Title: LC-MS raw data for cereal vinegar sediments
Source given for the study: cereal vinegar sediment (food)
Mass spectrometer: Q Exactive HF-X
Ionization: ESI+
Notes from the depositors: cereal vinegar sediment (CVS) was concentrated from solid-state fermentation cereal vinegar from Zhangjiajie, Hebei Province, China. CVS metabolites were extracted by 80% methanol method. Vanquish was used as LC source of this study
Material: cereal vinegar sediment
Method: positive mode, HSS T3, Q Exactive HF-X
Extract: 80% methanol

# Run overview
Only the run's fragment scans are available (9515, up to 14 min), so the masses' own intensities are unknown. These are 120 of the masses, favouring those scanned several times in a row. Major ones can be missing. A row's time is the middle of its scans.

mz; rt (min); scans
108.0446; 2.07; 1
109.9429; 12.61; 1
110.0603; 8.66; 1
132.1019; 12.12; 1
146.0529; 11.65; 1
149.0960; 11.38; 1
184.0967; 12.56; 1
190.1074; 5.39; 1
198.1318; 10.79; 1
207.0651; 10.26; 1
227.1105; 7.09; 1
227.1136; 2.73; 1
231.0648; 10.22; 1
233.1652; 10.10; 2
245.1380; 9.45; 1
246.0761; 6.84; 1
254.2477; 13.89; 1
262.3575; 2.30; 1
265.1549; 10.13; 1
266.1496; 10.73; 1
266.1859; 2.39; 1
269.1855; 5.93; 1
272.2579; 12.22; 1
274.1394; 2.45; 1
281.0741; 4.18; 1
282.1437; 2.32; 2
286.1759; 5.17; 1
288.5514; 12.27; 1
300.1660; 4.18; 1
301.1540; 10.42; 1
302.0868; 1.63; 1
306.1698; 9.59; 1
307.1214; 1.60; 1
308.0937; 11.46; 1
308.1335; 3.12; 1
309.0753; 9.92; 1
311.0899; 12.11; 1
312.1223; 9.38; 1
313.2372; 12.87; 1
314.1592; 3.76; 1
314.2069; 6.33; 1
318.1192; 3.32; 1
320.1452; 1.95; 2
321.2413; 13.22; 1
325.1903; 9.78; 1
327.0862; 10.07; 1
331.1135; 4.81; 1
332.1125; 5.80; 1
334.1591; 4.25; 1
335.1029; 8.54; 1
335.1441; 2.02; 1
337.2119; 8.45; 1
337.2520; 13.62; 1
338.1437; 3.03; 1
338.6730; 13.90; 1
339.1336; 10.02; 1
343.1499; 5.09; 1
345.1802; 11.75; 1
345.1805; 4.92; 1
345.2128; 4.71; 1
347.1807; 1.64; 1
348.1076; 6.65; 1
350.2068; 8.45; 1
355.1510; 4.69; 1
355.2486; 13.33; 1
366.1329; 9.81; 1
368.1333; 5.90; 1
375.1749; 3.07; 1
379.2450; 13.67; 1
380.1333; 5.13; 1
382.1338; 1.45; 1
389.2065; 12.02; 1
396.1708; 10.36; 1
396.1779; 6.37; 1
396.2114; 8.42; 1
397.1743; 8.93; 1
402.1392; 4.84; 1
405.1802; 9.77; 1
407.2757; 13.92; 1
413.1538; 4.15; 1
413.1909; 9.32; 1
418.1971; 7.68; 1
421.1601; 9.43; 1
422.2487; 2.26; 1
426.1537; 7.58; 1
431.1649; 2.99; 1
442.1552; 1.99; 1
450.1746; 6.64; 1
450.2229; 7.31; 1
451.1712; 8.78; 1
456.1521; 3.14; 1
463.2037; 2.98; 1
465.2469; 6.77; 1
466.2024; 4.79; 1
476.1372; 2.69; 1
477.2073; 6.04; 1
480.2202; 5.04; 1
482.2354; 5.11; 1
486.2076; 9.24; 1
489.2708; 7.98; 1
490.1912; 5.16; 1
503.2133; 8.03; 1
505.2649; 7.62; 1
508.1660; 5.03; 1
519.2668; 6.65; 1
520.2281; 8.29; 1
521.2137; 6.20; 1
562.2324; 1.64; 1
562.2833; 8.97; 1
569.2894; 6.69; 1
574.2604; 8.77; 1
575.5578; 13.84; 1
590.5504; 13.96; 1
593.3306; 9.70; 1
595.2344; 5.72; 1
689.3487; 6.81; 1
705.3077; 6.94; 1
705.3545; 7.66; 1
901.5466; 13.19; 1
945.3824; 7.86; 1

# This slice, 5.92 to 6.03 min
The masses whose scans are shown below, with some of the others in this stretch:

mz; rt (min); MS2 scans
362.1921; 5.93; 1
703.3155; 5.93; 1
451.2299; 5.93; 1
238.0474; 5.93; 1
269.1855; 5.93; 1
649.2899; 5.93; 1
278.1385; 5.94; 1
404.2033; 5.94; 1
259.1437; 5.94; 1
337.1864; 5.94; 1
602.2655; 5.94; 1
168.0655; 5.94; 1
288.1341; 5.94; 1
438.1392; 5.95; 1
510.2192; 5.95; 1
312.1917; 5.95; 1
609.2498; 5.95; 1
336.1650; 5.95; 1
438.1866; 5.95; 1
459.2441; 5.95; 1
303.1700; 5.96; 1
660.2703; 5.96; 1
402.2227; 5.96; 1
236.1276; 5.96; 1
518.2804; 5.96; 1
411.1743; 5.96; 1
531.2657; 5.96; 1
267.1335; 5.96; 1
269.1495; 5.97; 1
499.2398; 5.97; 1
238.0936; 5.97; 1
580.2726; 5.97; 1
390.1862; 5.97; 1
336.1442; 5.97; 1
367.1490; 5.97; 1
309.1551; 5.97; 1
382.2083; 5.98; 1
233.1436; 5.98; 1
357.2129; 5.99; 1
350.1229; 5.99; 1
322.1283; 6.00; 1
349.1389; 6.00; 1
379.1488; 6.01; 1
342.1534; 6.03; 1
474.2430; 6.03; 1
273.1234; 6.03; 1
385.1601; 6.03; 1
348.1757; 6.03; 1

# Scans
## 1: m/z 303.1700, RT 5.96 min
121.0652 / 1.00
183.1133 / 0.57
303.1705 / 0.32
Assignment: Ion C17H23N2O3+, likely [M+H]+ of C17H22N2O3; structure open. Confidence 0.75.
Fragment ions: 303.1705: C17H23N2O3+ precursor | 183.1133: C9H15N2O2+ | 121.0652: C8H9O+

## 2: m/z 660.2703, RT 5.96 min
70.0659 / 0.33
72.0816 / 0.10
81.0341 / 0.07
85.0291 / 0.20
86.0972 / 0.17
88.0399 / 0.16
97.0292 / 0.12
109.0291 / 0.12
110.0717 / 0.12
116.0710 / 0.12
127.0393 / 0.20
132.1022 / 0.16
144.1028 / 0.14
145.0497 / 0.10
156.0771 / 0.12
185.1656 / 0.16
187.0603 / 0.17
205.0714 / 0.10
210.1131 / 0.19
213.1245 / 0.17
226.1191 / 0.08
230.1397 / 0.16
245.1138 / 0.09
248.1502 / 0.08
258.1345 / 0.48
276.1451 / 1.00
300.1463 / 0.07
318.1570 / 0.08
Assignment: Ion C26H46NO18+, likely [M+H]+ of C26H45NO18; structure open. Confidence 0.97.
Fragment ions: 318.1570: C14H24NO7+ | 300.1463: C14H22NO6+ | 276.1451: C12H22NO6+ | 258.1345: C12H20NO5+ | 248.1502: C11H22NO5+ | 230.1397: C11H20NO4+ | 210.1131: C11H16NO3+ | 205.0714: C8H13O6+ | 187.0603: C8H11O5+ | 145.0497: C6H9O4+ | 144.1028: C7H14NO2+ | 132.1022: C6H14NO2+ | 127.0393: C6H7O3+ | 116.0710: C5H10NO2+ | 109.0291: C6H5O2+ | 97.0292: C5H5O2+ | 88.0399: C3H6NO2+ | 86.0972: C5H12N+ | 85.0291: C4H5O2+ | 81.0341: C5H5O+ | 72.0816: C4H10N+ | 70.0659: C4H8N+

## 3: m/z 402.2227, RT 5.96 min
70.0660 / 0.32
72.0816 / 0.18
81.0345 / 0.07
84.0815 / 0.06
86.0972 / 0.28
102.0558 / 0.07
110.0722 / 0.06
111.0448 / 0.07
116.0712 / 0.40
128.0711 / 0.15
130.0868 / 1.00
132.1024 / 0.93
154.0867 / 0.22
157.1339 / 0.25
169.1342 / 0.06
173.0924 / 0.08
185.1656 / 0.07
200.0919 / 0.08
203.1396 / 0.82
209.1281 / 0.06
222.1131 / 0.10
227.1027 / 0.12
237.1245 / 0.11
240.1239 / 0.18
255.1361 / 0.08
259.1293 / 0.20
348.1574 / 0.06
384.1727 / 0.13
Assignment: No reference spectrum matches. Formula candidates: C18H32N3O7+ 0.46. By mass alone: 173.0924 C7H13N2O3+, 169.1342 C9H17N2O+, 157.1339 C8H17N2O+, 154.0867 C8H12NO2+, 132.1024 C6H14NO2+, 130.0868 C6H12NO2+, 128.0711 C6H10NO2+, 116.0712 C5H10NO2+, 111.0448 C6H7O2+, 110.0722 C5H8N3+, 102.0558 C4H8NO2+, 86.0972 C5H12N+, 84.0815 C5H10N+, 72.0816 C4H10N+, 70.0660 C4H8N+. Often a marker: 86.0972 (leucine or isoleucine immonium), 70.0660 (proline immonium); isomers are possible.

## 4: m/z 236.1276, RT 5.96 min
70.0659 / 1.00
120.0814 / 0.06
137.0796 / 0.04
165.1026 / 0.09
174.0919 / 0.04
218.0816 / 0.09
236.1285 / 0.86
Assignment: Ion C13H18NO3+, likely [M+H]+ of C13H17NO3; structure open. Confidence 0.86.
Fragment ions: 236.1285: C13H18NO3+ precursor | 174.0919: C11H12NO+ (C2H6O2 lost) | 120.0814: C8H10N+ | 70.0659: C4H8N+

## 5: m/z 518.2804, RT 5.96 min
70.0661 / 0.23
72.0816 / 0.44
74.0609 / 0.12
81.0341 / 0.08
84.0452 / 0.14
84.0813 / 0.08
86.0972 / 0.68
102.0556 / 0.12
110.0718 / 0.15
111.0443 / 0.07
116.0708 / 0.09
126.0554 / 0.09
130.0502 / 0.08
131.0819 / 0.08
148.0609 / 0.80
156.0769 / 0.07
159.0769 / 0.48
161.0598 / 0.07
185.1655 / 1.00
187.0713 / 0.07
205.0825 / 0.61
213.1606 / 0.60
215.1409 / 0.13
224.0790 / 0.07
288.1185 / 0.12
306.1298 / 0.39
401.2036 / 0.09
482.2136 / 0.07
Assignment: Ion C22H40N5O9+, likely [M+H]+ of C22H39N5O9; structure open. Confidence 1.00. Likely class: Polypeptides.
Fragment ions: 401.2036: C17H29N4O7+ | 306.1298: C11H20N3O7+ | 224.0790: C8H10N5O3+ | 215.1409: C10H19N2O3+ | 213.1606: C11H21N2O2+ | 205.0825: C7H13N2O5+ | 187.0713: C7H11N2O4+ | 185.1655: C10H21N2O+ | 161.0598: C10H9O2+ | 159.0769: C6H11N2O3+ | 156.0769: C6H10N3O2+ | 148.0609: C5H10NO4+ | 131.0819: C5H11N2O2+ | 130.0502: C5H8NO3+ | 126.0554: C6H8NO2+ | 116.0708: C5H10NO2+ | 111.0443: C6H7O2+ | 110.0718: C5H8N3+ | 102.0556: C4H8NO2+ | 86.0972: C5H12N+ | 84.0813: C5H10N+ | 84.0452: C4H6NO+ | 81.0341: C5H5O+ | 74.0609: C3H8NO+ | 72.0816: C4H10N+ | 70.0661: C4H8N+

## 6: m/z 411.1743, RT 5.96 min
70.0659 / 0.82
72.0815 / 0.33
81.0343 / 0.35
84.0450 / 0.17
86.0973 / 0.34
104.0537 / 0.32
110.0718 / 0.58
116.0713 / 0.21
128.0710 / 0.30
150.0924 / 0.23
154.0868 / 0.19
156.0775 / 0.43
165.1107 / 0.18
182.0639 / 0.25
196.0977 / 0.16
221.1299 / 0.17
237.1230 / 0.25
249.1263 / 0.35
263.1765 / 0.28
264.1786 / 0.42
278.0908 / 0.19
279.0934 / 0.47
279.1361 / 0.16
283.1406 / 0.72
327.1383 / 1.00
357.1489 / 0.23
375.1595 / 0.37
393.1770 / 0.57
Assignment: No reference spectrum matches. No confident formula. By mass alone: 156.0775 C6H10N3O2+, 154.0868 C8H12NO2+, 150.0924 C9H12NO+, 128.0710 C6H10NO2+, 116.0713 C5H10NO2+, 110.0718 C5H8N3+, 86.0973 C5H12N+, 84.0450 C4H6NO+, 81.0343 C5H5O+, 72.0815 C4H10N+, 70.0659 C4H8N+. Often a marker: 110.0718 (histidine immonium), 86.0973 (leucine or isoleucine immonium), 84.0450 (glutamate or glutamine fragment); isomers are possible.

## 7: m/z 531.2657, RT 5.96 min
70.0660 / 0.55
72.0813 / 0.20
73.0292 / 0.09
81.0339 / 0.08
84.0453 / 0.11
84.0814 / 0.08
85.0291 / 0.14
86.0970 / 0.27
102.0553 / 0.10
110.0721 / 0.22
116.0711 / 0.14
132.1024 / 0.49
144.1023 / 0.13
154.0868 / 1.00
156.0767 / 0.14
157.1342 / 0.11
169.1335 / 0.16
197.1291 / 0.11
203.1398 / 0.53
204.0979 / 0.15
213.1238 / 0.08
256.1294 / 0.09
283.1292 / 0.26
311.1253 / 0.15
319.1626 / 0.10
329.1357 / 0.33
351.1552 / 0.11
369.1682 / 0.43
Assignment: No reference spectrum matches. No confident formula. By mass alone: 157.1342 C8H17N2O+, 154.0868 C8H12NO2+, 144.1023 C7H14NO2+, 132.1024 C6H14NO2+, 116.0711 C5H10NO2+, 110.0721 C5H8N3+, 102.0553 C4H8NO2+, 86.0970 C5H12N+, 85.0291 C4H5O2+, 84.0814 C5H10N+, 84.0453 C4H6NO+, 81.0339 C5H5O+, 73.0292 C3H5O2+, 72.0813 C4H10N+, 70.0660 C4H8N+. Often a marker: 110.0721 (histidine immonium), 86.0970 (leucine or isoleucine immonium), 70.0660 (proline immonium); isomers are possible.

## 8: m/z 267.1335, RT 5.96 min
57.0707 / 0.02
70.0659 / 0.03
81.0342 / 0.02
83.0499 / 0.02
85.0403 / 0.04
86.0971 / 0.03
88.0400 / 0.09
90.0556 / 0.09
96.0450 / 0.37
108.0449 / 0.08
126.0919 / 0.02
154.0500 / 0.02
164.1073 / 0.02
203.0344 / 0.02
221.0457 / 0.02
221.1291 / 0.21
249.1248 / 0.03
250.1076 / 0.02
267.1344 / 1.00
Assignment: Composition C13H19N2O4+; not identified further. Confidence 0.99. Likely class: Carboxylic acids and derivatives.
Fragment ions: 267.1344: C13H19N2O4+ precursor | 250.1076: C13H16NO4+ (NH3 lost) | 249.1248: C13H17N2O3+ (H2O lost) | 221.1291: C12H17N2O2+ (CH2O2 lost) | 164.1073: C10H14NO+ | 154.0500: C7H8NO3+ | 126.0919: C7H12NO+ | 108.0449: C6H6NO+ | 96.0450: C5H6NO+ | 90.0556: C3H8NO2+ | 88.0400: C3H6NO2+ | 86.0971: C5H12N+ | 85.0403: C3H5N2O+ | 83.0499: C5H7O+ | 81.0342: C5H5O+ | 70.0659: C4H8N+ | 57.0707: C4H9+

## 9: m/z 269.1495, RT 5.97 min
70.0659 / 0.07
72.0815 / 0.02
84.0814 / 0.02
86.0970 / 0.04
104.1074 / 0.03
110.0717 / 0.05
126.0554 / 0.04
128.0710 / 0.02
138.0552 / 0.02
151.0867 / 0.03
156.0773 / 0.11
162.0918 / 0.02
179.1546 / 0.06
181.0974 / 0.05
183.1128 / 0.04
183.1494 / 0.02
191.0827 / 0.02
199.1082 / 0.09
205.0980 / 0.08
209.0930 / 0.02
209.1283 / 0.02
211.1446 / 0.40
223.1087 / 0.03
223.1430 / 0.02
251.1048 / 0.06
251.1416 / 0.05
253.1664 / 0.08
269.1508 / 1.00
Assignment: Ion formula probably C13H21N2O4+. Confidence 0.68.
Fragment ions: 269.1508: C13H21N2O4+ precursor | 223.1087: C11H15N2O3+ (C2H6O lost) | 211.1446: C11H19N2O2+ (C2H2O2 lost) | 209.0930: C10H13N2O3+ (C3H8O lost) | 205.0980: C11H13N2O2+ | 199.1082: C9H15N2O3+ (C4H6O lost) | 191.0827: C10H11N2O2+ | 183.1494: C10H19N2O+ (C3H2O3 lost) | 183.1128: C9H15N2O2+ (C4H6O2 lost) | 181.0974: C9H13N2O2+ (C4H8O2 lost) | 179.1546: C11H19N2+ (C2H2O4 lost) | 162.0918: C10H12NO+ | 151.0867: C8H11N2O+ | 138.0552: C7H8NO2+ | 128.0710: C6H10NO2+ | 126.0554: C6H8NO2+ | 104.1074: C5H14NO+ | 86.0970: C5H12N+ | 84.0814: C5H10N+ | 72.0815: C4H10N+ | 70.0659: C4H8N+

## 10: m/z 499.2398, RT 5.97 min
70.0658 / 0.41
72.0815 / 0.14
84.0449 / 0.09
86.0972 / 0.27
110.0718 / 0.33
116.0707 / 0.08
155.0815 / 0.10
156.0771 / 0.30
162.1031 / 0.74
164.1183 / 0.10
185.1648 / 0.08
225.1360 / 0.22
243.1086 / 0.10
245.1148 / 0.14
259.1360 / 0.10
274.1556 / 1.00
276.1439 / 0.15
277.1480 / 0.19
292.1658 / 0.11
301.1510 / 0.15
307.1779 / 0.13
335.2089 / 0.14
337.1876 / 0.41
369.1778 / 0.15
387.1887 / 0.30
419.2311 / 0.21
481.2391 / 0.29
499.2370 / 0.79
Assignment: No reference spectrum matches. Formula candidates: C22H35N4O9+ 0.11. Precursor loses C6H10O5 to 337.1876. By mass alone: 162.1031 C9H12N3+, 156.0771 C6H10N3O2+, 116.0707 C5H10NO2+, 110.0718 C5H8N3+, 86.0972 C5H12N+, 84.0449 C4H6NO+, 72.0815 C4H10N+, 70.0658 C4H8N+. Often a marker: 110.0718 (histidine immonium), 86.0972 (leucine or isoleucine immonium), 70.0658 (proline immonium); isomers are possible.

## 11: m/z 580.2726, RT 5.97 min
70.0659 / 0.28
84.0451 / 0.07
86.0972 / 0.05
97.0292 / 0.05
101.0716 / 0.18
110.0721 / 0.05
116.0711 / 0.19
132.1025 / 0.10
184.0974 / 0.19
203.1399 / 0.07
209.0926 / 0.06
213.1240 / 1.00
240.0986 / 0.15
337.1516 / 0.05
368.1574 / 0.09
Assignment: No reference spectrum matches. No confident formula. By mass alone: 132.1025 C6H14NO2+, 116.0711 C5H10NO2+, 110.0721 C5H8N3+, 101.0716 C4H9N2O+, 97.0292 C5H5O2+, 86.0972 C5H12N+, 84.0451 C4H6NO+, 70.0659 C4H8N+. Often a marker: 70.0659 (proline immonium); isomers are possible.

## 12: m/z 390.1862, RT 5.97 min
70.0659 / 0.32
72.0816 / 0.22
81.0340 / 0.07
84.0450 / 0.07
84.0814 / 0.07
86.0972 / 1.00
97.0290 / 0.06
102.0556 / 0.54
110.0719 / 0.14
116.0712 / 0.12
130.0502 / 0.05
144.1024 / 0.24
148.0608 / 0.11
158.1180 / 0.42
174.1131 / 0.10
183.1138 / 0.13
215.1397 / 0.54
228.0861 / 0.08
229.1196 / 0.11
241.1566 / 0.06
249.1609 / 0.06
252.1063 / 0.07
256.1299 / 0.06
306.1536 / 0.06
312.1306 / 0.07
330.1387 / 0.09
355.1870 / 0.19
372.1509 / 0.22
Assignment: Ion C16H28N3O8+, likely [M+H]+ of C16H27N3O8; structure open. Confidence 0.95.
Fragment ions: 256.1299: C11H18N3O4+ | 249.1609: C14H21N2O2+ | 241.1566: C12H21N2O3+ | 229.1196: C10H17N2O4+ | 215.1397: C10H19N2O3+ | 183.1138: C9H15N2O2+ | 174.1131: C8H16NO3+ | 158.1180: C8H16NO2+ | 148.0608: C5H10NO4+ | 144.1024: C7H14NO2+ | 130.0502: C5H8NO3+ | 116.0712: C5H10NO2+ | 110.0719: C5H8N3+ | 102.0556: C4H8NO2+ | 97.0290: C5H5O2+ | 86.0972: C5H12N+ | 84.0814: C5H10N+ | 84.0450: C4H6NO+ | 81.0340: C5H5O+ | 72.0816: C4H10N+ | 70.0659: C4H8N+

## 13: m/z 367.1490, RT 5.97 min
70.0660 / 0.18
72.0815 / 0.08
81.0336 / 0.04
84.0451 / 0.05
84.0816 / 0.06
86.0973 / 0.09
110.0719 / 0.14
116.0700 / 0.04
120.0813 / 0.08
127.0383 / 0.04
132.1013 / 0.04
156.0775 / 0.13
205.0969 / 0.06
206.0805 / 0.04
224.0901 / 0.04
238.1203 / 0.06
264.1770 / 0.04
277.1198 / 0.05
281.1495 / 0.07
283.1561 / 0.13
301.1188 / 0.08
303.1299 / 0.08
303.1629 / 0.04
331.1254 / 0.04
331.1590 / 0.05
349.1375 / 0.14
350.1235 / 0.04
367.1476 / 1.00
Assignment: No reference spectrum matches. No confident formula. Precursor loses NH3 to 350.1235, C3H2O3 to 281.1495, C6H10O5 to 205.0969. By mass alone: 156.0775 C6H10N3O2+, 120.0813 C8H10N+, 110.0719 C5H8N3+, 86.0973 C5H12N+, 84.0816 C5H10N+, 84.0451 C4H6NO+, 81.0336 C5H5O+, 72.0815 C4H10N+, 70.0660 C4H8N+. Often a marker: 120.0813 (phenylalanine immonium), 110.0719 (histidine immonium), 86.0973 (leucine or isoleucine immonium); isomers are possible.

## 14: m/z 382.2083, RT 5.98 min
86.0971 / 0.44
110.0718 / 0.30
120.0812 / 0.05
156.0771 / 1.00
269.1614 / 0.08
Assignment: Ion C17H28N5O5+, likely [M+H]+ of C17H27N5O5; structure open. Confidence 0.95.
Fragment ions: 269.1614: C12H21N4O3+ | 156.0771: C6H10N3O2+ | 120.0812: C8H10N+ | 110.0718: C5H8N3+ | 86.0971: C5H12N+

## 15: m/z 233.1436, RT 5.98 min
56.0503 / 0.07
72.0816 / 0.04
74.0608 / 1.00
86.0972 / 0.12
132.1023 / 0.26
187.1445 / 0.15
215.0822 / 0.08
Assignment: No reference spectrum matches. No confident formula. By mass alone: 86.0972 C5H12N+, 74.0608 C3H8NO+, 56.0503 C3H6N+.

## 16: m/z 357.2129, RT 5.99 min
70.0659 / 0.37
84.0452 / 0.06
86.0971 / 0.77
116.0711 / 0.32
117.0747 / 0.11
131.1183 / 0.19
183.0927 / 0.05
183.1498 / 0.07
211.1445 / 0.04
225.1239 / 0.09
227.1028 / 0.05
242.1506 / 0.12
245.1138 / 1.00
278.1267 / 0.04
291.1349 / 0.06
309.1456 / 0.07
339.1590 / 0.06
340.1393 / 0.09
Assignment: Ion C16H29N4O5+, likely [M+H]+ of C16H28N4O5; structure open. Confidence 0.95.
Fragment ions: 245.1138: C10H17N2O5+ | 242.1506: C11H20N3O3+ | 227.1028: C10H15N2O4+ | 225.1239: C11H17N2O3+ | 211.1445: C11H19N2O2+ | 183.1498: C10H19N2O+ | 183.0927: C12H11N2+ | 131.1183: C6H15N2O+ | 116.0711: C5H10NO2+ | 86.0971: C5H12N+ | 84.0452: C4H6NO+ | 70.0659: C4H8N+

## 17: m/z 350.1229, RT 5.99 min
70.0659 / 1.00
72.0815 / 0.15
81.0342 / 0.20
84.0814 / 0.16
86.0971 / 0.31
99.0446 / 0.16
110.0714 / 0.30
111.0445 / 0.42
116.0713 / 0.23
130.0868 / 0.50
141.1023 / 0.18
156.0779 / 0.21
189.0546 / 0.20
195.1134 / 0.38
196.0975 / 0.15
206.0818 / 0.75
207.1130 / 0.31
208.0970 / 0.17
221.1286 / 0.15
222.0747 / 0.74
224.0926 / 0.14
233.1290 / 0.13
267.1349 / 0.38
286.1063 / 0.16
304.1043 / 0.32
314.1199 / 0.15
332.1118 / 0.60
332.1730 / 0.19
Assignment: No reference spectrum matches. No confident formula. By mass alone: 156.0779 C6H10N3O2+, 130.0868 C6H12NO2+, 116.0713 C5H10NO2+, 111.0445 C6H7O2+, 110.0714 C5H8N3+, 99.0446 C5H7O2+, 86.0971 C5H12N+, 84.0814 C5H10N+, 81.0342 C5H5O+, 72.0815 C4H10N+, 70.0659 C4H8N+. Often a marker: 110.0714 (histidine immonium), 86.0971 (leucine or isoleucine immonium), 84.0814 (lysine or pipecolate immonium); isomers are possible.

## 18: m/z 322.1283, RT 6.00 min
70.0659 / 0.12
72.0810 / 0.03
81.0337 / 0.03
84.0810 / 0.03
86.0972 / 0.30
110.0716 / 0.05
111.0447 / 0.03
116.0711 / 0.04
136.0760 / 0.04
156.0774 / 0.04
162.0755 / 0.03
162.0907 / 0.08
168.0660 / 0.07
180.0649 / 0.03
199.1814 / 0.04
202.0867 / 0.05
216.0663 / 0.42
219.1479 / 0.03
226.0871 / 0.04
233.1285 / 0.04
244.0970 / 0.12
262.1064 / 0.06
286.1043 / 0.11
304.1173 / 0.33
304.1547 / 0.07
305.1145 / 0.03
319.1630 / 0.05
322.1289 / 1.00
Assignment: Composition C16H20NO6+; not identified further. Confidence 0.99.
Fragment ions: 322.1289: C16H20NO6+ precursor | 244.0970: C14H14NO3+ (C2H6O3 lost) | 226.0871: C14H12NO2+ | 216.0663: C12H10NO3+ | 202.0867: C12H12NO2+ | 168.0660: C8H10NO3+ | 136.0760: C8H10NO+ | 116.0711: C5H10NO2+ | 111.0447: C6H7O2+ | 86.0972: C5H12N+ | 84.0810: C5H10N+ | 81.0337: C5H5O+ | 72.0810: C4H10N+ | 70.0659: C4H8N+

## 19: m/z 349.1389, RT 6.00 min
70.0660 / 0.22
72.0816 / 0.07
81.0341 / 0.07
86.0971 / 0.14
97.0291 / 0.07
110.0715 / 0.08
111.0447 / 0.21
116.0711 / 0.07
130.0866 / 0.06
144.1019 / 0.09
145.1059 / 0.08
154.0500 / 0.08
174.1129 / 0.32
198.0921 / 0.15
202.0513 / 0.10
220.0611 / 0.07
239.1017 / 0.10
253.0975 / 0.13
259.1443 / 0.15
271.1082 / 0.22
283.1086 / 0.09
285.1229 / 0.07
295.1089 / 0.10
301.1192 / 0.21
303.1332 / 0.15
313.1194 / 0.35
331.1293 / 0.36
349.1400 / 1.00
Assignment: Composition C17H21N2O6+; not identified further. Confidence 0.98.
Fragment ions: 349.1400: C17H21N2O6+ precursor | 331.1293: C17H19N2O5+ (H2O lost) | 313.1194: C17H17N2O4+ (2 H2O lost) | 301.1192: C16H17N2O4+ (CH4O2 lost) | 295.1089: C17H15N2O3+ (3 H2O lost) | 285.1229: C13H19NO6+• | 283.1086: C16H15N2O3+ | 271.1082: C15H15N2O3+ (C2H6O3 lost) | 253.0975: C15H13N2O2+ | 220.0611: C11H10NO4+ | 202.0513: C11H8NO3+ | 198.0921: C13H12NO+ | 174.1129: C8H16NO3+ | 154.0500: C7H8NO3+ | 144.1019: C7H14NO2+ | 130.0866: C6H12NO2+ | 116.0711: C5H10NO2+ | 111.0447: C6H7O2+ | 97.0291: C5H5O2+ | 86.0971: C5H12N+ | 81.0341: C5H5O+ | 72.0816: C4H10N+ | 70.0660: C4H8N+

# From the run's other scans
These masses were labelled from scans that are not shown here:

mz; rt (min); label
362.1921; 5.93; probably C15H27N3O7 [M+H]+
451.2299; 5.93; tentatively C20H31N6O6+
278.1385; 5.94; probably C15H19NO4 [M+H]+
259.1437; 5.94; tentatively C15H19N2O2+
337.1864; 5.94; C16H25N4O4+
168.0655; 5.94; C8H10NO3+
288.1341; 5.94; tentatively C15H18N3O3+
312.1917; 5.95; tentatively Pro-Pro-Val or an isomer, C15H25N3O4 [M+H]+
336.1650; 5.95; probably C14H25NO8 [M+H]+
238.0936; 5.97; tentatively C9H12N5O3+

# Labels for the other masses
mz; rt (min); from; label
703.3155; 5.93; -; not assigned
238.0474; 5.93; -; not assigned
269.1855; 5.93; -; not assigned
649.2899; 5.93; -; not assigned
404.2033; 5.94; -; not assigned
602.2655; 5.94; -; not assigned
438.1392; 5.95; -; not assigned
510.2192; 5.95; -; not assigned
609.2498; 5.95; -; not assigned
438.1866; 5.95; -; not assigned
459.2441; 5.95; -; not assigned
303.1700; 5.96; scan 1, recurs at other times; probably C17H22N2O3 [M+H]+ (perhaps background, or a peak's tail)
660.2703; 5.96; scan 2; probably C26H45NO18 [M+H]+
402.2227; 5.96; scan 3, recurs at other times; not assigned (perhaps background, or a peak's tail)
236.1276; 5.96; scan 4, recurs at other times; probably C13H17NO3 [M+H]+ (perhaps background, or a peak's tail)
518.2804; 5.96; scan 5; probably C22H39N5O9 [M+H]+
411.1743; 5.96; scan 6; not assigned
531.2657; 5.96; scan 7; not assigned
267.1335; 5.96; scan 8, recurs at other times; C13H19N2O4+ (perhaps background, or a peak's tail)
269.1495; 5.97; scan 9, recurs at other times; tentatively C13H21N2O4+ (perhaps background, or a peak's tail)
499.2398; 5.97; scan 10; not assigned
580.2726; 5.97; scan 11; not assigned
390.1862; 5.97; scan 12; probably C16H27N3O8 [M+H]+
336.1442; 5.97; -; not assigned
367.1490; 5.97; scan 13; not assigned
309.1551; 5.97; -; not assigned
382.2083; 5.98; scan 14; probably C17H27N5O5 [M+H]+
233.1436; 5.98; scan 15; not assigned
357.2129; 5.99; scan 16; probably C16H28N4O5 [M+H]+
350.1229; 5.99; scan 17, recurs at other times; not assigned (perhaps background, or a peak's tail)
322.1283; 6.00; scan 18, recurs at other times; C16H20NO6+ (perhaps background, or a peak's tail)
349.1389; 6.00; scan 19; C17H21N2O6+
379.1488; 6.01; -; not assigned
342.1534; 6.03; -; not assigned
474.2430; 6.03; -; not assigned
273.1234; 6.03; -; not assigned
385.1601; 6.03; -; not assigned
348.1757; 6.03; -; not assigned